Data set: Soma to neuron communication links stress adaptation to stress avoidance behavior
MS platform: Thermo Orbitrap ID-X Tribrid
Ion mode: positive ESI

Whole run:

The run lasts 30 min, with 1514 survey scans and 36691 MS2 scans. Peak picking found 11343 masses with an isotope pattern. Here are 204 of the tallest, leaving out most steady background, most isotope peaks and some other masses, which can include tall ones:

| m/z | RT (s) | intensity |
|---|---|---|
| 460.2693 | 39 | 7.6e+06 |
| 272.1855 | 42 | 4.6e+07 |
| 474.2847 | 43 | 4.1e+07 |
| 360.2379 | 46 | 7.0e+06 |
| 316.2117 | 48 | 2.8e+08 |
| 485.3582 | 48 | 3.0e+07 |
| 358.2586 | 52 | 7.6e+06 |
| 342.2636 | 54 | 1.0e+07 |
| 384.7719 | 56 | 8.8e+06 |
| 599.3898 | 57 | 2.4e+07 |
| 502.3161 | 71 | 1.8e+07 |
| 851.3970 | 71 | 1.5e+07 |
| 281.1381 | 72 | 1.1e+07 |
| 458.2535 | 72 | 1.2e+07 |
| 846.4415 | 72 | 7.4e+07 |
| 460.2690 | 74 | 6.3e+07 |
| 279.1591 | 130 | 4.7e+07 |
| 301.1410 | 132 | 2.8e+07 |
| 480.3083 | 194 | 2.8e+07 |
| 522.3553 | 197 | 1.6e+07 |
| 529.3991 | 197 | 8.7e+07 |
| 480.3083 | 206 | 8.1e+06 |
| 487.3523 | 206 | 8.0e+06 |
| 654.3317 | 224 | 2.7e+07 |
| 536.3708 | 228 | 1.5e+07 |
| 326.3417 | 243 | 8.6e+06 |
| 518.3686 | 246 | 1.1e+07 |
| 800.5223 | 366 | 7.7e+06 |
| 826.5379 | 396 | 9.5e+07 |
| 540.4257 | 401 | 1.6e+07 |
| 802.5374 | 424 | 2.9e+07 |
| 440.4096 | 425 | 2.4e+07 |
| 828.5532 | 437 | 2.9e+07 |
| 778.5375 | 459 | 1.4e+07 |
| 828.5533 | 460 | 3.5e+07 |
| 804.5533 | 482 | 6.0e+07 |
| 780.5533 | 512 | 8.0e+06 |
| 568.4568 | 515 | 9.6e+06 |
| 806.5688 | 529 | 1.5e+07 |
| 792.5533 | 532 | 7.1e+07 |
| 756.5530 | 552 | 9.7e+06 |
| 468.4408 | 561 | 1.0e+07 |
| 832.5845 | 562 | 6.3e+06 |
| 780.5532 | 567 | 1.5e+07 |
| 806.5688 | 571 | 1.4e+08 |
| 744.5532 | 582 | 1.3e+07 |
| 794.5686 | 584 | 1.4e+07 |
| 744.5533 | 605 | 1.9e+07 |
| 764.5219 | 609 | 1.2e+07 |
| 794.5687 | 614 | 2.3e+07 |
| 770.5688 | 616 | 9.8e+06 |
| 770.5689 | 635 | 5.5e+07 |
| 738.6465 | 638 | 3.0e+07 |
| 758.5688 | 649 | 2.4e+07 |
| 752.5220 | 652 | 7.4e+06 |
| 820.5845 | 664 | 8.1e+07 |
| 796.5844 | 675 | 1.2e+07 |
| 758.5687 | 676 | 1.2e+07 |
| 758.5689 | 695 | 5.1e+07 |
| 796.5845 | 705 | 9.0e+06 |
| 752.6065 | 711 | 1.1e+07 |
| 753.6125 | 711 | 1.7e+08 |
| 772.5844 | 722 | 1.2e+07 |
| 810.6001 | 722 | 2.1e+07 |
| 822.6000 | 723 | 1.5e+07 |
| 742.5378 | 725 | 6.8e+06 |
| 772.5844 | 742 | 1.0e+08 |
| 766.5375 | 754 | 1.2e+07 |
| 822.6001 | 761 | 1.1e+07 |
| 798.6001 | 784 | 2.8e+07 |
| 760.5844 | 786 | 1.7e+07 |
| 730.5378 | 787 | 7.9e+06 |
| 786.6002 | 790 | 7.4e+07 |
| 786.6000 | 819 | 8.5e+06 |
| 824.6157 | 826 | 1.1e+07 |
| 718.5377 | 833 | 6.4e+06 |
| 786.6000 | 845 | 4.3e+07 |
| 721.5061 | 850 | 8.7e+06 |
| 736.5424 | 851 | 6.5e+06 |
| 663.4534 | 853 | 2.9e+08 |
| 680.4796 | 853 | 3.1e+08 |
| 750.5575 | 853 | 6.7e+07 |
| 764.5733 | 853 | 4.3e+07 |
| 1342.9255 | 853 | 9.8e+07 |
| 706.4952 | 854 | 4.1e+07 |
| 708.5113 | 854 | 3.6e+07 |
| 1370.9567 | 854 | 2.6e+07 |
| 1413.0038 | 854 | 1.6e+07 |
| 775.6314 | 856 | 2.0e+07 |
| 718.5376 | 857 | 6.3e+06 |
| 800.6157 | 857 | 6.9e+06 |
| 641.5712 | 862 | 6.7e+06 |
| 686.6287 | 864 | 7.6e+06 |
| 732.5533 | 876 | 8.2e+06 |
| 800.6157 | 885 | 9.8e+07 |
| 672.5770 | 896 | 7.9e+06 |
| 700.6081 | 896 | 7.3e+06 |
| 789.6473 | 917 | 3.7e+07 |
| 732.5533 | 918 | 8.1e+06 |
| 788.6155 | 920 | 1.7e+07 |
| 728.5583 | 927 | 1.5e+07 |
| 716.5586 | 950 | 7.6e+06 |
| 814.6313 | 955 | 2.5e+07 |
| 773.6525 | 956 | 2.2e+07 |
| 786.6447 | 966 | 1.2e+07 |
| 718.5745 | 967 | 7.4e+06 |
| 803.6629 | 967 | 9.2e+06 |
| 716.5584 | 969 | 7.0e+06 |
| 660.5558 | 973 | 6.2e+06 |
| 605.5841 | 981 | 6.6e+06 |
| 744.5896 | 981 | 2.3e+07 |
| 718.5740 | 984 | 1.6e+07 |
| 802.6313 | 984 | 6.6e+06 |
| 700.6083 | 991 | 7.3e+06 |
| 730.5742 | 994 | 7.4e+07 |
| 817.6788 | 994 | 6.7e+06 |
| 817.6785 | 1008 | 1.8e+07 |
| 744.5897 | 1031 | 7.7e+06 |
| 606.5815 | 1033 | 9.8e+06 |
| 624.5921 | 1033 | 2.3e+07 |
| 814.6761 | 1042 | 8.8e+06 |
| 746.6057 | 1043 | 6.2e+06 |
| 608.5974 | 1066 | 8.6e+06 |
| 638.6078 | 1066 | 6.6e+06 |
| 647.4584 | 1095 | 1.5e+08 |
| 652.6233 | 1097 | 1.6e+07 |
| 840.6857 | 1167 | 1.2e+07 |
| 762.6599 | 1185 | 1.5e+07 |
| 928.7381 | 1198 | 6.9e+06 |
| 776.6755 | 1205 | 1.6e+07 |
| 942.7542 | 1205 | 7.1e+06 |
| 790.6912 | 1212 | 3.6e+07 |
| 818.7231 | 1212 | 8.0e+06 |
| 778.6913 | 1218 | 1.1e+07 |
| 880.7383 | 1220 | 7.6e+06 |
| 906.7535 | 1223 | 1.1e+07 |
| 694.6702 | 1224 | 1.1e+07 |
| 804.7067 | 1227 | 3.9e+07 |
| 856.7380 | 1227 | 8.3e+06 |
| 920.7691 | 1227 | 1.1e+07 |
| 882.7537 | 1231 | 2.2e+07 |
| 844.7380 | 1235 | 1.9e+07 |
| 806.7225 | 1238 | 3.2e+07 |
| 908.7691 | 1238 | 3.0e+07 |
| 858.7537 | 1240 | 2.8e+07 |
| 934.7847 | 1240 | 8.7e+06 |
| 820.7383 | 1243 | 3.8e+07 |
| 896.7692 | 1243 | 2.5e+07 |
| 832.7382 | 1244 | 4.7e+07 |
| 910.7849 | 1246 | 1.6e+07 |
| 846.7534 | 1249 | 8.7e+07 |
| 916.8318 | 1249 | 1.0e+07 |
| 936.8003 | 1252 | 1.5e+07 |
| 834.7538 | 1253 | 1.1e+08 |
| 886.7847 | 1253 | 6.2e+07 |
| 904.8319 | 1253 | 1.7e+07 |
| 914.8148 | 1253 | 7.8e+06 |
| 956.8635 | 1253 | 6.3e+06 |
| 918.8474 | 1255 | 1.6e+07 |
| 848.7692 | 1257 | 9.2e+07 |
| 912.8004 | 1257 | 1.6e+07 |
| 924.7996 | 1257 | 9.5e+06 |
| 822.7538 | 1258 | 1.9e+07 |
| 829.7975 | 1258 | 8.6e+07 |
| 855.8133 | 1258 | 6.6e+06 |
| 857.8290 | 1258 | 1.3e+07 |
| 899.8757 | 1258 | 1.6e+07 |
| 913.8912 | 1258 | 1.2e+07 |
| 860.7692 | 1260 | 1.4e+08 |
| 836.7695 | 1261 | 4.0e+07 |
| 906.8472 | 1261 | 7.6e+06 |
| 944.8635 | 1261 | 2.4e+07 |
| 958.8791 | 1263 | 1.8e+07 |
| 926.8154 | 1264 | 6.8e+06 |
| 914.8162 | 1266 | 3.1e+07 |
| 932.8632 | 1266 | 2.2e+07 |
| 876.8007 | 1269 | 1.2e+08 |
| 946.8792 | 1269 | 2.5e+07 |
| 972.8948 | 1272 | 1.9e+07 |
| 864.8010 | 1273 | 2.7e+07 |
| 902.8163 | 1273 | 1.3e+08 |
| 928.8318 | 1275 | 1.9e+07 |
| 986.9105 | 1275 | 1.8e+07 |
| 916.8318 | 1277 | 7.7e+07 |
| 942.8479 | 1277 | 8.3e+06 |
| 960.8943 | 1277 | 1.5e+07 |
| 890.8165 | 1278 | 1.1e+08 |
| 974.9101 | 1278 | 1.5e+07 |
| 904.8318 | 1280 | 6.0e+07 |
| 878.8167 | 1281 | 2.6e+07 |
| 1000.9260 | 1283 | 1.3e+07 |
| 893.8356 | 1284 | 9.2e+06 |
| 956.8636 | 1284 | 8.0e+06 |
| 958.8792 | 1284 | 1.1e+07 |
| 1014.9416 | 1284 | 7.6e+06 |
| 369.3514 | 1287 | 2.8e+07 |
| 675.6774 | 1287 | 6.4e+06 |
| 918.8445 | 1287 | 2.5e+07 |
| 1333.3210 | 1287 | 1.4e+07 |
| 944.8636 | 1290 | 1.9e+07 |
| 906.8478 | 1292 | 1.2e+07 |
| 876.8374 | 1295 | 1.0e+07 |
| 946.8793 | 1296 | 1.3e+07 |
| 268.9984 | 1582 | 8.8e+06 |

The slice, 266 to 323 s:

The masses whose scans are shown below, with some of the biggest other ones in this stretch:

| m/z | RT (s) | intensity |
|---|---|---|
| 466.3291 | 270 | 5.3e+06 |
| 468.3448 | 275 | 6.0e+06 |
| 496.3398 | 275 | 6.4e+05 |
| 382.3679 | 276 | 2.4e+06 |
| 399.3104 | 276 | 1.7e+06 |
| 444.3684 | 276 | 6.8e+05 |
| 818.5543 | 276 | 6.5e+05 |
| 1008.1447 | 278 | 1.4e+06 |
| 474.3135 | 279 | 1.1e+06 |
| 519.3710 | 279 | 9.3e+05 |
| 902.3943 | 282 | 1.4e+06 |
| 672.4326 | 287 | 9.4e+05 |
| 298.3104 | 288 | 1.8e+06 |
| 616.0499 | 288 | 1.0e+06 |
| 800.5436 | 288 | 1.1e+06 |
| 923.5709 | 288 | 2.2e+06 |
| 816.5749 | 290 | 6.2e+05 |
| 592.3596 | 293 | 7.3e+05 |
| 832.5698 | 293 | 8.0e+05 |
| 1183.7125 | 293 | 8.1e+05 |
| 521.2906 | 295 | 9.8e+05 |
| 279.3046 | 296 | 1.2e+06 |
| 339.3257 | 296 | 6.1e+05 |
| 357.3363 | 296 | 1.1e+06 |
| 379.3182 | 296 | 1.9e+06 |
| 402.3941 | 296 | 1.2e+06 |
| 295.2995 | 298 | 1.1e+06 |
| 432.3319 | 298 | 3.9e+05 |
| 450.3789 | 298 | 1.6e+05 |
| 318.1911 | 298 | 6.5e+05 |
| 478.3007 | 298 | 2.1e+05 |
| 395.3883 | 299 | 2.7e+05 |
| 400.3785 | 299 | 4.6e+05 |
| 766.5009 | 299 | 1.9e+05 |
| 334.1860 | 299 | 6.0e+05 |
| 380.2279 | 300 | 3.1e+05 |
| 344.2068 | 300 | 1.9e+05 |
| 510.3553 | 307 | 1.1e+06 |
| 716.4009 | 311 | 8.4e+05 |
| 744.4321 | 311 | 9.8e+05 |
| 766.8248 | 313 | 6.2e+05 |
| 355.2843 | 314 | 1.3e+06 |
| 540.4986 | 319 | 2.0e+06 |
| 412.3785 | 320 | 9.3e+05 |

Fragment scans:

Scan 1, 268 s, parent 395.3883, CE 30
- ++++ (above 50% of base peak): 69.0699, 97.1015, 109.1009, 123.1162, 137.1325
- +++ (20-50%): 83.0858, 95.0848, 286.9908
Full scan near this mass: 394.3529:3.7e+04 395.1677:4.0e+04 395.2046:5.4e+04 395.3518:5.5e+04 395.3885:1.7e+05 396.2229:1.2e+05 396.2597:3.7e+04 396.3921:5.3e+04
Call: Composition C26H51O2+; not identified further. Estimated probability 0.91.
Peak formulas, by exact mass:
69.0699 = C5H9+
83.0858 = C6H11+
95.0848 = C7H11+
97.1015 = C7H13+
109.1009 = C8H13+
123.1162 = C9H15+
137.1325 = C10H17+

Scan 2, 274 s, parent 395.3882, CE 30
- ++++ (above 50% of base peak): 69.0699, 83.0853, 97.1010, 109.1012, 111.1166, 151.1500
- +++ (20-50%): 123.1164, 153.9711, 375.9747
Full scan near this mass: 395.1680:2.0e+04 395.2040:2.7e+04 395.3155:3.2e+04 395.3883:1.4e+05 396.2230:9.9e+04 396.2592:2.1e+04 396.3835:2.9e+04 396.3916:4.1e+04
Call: Composition C26H51O2+; not identified further. Estimated probability 0.98.
Peak formulas, by exact mass:
69.0699 = C5H9+
83.0853 = C6H11+
97.1010 = C7H13+
109.1012 = C8H13+
111.1166 = C8H15+
123.1164 = C9H15+

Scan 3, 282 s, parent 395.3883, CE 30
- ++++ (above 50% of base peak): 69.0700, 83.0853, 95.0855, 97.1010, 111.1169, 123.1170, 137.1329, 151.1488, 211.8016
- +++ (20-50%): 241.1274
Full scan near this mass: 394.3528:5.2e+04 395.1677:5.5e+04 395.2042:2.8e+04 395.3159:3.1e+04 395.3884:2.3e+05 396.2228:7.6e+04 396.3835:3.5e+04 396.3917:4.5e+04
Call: Composition C26H51O2+; not identified further. Estimated probability 0.98.
Peak formulas, by exact mass:
69.0700 = C5H9+
83.0853 = C6H11+
95.0855 = C7H11+
97.1010 = C7H13+
111.1169 = C8H15+
123.1170 = C9H15+
137.1329 = C10H17+
151.1488 = C11H19+

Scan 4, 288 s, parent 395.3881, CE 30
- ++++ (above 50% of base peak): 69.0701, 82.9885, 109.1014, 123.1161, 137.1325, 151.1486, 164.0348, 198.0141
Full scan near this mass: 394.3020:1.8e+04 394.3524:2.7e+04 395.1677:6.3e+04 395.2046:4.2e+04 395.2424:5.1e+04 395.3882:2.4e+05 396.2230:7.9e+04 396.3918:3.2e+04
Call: Tentatively the lipid FA 26:1 (C26H50O2, [M+H]+). Estimated probability 0.65.
Peak formulas, by exact mass:
69.0701 = C5H9+
109.1014 = C8H13+
123.1161 = C9H15+
137.1325 = C10H17+
151.1486 = C11H19+

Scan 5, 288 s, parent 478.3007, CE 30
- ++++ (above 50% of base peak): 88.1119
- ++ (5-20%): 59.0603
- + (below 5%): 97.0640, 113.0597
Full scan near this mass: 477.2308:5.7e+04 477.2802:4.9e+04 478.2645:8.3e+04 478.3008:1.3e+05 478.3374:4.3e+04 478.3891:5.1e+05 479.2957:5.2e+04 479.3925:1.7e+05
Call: By mass alone: 88.1119 C5H14N+, 59.0603 C2H7N2+. The spectrum may be mixed.

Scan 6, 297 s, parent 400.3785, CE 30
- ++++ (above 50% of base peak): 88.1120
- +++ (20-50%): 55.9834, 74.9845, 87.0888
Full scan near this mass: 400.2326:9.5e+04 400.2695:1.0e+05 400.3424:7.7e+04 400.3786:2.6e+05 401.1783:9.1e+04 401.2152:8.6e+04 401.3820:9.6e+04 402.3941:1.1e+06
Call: Composition C24H50NO3+; not identified further. Estimated probability 0.95.
Peak formulas, by exact mass:
88.1120 = C5H14N+

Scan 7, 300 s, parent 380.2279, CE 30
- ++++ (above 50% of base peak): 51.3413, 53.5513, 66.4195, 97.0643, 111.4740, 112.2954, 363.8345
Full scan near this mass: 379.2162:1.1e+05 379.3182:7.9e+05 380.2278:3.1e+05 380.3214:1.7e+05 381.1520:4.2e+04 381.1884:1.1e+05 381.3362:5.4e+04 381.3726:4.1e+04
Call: Ion formula probably C17H34NO8+. Another ion of the same compound would help confirm this. Much of the strong signal is not assigned to this ion.

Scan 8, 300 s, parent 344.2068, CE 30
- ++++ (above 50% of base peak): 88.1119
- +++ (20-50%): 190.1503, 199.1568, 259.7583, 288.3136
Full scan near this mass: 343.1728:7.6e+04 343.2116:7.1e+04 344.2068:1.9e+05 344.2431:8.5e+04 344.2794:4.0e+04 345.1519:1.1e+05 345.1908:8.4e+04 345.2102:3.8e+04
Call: Ion formula probably C17H30NO6+. Another ion of the same compound would help confirm this. Estimated probability 0.85.
Peak formulas, by exact mass:
88.1119 = C5H14N+

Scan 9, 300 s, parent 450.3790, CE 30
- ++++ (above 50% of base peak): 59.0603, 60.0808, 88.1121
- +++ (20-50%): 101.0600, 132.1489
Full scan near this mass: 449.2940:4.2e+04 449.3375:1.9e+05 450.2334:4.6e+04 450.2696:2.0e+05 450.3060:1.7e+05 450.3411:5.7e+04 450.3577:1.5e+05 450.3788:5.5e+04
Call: Ion formula probably C24H52NO6+. A better scan would help confirm this. Estimated probability 0.73. The spectrum may be mixed.
Peak formulas, by exact mass:
101.0600 = C5H9O2+

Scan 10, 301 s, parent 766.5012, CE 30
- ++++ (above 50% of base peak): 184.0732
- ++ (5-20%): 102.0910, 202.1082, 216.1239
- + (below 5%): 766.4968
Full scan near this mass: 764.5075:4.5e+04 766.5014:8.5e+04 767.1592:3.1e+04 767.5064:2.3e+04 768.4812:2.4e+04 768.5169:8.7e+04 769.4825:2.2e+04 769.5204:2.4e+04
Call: Tentatively the lipid PC 34:6;O (C42H72NO9P, [M+H]+). Estimated probability 0.62.
Peak formulas, by exact mass:
102.0910 = C5H12NO+
184.0732 = C5H15NO4P+
766.4968 = C42H73NO9P+ precursor

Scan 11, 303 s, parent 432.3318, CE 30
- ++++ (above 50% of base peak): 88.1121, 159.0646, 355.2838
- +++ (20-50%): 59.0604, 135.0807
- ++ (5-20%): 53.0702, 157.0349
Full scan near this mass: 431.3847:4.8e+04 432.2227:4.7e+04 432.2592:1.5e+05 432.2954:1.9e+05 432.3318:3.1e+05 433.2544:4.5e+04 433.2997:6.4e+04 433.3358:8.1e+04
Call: Composition C23H46NO6+; not identified further. Estimated probability 0.98.
Peak formulas, by exact mass:
135.0807 = C9H11O+
159.0646 = C7H11O4+
355.2838 = C21H39O4+ loss of C2H7NO2

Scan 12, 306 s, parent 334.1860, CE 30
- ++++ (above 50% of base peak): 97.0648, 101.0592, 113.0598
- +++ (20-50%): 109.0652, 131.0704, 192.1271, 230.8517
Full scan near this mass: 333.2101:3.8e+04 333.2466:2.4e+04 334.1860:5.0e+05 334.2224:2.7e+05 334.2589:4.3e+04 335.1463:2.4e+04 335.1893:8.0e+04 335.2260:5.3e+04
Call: C15H28NO7+; most likely C15H24O7 as [M+NH4]+. No structure assigned. Estimated probability 0.77.
Peak formulas, by exact mass:
97.0648 = C6H9O+
101.0592 = C5H9O2+
109.0652 = C7H9O+
113.0598 = C6H9O2+
131.0704 = C6H11O3+

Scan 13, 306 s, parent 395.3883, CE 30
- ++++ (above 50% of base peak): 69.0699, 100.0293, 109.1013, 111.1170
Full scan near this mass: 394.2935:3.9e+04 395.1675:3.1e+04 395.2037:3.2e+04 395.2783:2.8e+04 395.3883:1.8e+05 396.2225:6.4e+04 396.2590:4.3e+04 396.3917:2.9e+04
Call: Ion formula probably C26H51O2+. Estimated probability 0.89.
Ranked candidates for C26H50O2 [M+H]+:
[(Z)-octadec-9-enyl] octanoate, CCCCCCCCC=CCCCCCCCCOC(=O)CCCCCCC: 0.18
26-Hexacosanolide, O=C1CCCCCCCCCCCCCCCCCCCCCCCCCO1: 0.08
Myristoleyl laurate, CCCCC=CCCCCCCCCOC(=O)CCCCCCCCCCC: 0.08
something else: 0.66
Peak formulas, by exact mass:
69.0699 = C5H9+
109.1013 = C8H13+
111.1170 = C8H15+

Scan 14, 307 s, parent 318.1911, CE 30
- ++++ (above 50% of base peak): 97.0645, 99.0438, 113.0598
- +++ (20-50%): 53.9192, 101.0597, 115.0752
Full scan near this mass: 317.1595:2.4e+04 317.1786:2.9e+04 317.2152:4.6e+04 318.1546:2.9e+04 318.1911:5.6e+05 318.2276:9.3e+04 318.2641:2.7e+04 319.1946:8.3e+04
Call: C15H28NO6+; most likely C15H24O6 as [M+NH4]+. No structure assigned. Estimated probability 0.86.
Peak formulas, by exact mass:
97.0645 = C6H9O+
99.0438 = C5H7O2+
101.0597 = C5H9O2+
113.0598 = C6H9O2+
115.0752 = C6H11O2+

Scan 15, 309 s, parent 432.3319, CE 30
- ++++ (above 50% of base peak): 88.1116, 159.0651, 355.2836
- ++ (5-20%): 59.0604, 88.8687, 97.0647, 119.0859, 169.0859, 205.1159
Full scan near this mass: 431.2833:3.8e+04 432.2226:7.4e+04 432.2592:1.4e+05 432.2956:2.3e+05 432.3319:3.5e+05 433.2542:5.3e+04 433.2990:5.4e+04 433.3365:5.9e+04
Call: Composition C23H46NO6+; not identified further. Estimated probability 0.98.
Peak formulas, by exact mass:
97.0647 = C6H9O+
119.0859 = C9H11+
159.0651 = C7H11O4+
169.0859 = C9H13O3+
355.2836 = C21H39O4+ loss of C2H7NO2

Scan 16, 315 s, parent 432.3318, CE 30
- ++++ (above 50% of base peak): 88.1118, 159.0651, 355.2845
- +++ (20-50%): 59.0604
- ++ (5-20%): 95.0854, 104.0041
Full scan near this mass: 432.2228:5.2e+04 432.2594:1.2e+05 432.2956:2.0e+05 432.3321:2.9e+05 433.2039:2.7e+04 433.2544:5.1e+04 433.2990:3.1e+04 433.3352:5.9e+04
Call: Composition C23H46NO6+; not identified further. Estimated probability 0.98.
Peak formulas, by exact mass:
95.0854 = C7H11+
159.0651 = C7H11O4+
355.2845 = C21H39O4+ loss of C2H7NO2

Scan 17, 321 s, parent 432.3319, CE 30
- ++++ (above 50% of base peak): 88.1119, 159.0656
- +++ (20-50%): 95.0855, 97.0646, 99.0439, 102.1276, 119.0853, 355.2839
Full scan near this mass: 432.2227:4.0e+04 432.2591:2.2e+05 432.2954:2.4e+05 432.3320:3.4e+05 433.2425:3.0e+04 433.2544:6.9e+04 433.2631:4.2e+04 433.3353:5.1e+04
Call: Composition C23H46NO6+; not identified further. Estimated probability 0.98.
Peak formulas, by exact mass:
95.0855 = C7H11+
97.0646 = C6H9O+
99.0439 = C5H7O2+
119.0853 = C9H11+
159.0656 = C7H11O4+
355.2839 = C21H39O4+ loss of C2H7NO2

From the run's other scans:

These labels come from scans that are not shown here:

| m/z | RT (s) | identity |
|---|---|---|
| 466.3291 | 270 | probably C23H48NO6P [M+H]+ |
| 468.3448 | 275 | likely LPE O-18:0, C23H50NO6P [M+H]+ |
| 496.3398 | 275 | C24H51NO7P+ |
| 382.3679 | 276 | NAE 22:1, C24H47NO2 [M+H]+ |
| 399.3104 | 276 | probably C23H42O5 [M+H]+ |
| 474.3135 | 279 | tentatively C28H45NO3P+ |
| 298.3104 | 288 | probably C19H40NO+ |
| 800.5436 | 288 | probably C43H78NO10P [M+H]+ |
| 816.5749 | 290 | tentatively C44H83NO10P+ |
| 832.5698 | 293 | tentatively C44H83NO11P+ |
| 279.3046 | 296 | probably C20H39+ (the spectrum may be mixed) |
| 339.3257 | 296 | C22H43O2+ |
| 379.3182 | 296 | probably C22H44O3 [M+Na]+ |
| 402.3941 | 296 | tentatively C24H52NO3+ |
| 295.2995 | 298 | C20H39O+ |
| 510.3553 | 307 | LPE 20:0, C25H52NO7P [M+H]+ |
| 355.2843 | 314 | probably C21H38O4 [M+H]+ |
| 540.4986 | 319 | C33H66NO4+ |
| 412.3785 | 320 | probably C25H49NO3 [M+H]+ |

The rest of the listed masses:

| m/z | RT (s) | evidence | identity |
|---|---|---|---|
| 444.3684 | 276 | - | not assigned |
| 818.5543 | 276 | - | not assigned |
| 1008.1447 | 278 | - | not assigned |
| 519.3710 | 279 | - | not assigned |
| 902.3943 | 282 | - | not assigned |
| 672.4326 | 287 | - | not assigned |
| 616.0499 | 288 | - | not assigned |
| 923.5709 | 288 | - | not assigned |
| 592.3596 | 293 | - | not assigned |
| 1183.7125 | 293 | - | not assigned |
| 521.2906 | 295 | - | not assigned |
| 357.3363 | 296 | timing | probably [M+H]+ of the molecule that gives 379.3182 (C22H44O3) |
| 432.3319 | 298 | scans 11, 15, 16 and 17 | C23H46NO6+ |
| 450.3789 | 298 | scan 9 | tentatively C24H52NO6+ (the spectrum may be mixed) |
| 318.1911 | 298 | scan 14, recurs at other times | probably C15H24O6 [M+NH4]+ (perhaps background, or a peak's tail) |
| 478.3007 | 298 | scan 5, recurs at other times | not assigned (perhaps background, or a peak's tail) |
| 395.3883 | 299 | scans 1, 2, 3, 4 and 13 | tentatively FA 26:1, C26H50O2 [M+H]+ |
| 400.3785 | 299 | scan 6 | C24H50NO3+ |
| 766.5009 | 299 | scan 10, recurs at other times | tentatively PC 34:6;O, C42H72NO9P [M+H]+ (perhaps background, or a peak's tail) |
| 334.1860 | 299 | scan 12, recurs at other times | probably C15H24O7 [M+NH4]+ (perhaps background, or a peak's tail) |
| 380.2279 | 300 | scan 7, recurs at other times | tentatively C17H34NO8+ (the spectrum may be mixed) (perhaps background, or a peak's tail) |
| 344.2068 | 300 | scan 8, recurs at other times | tentatively C17H30NO6+ (perhaps background, or a peak's tail) |
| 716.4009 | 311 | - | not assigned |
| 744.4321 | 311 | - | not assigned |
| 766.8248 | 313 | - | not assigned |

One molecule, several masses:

- At 296 s, 2 masses probably come from one molecule, C22H44O3: 379.3182 [M+Na]+ and 357.3363 [M+H]+.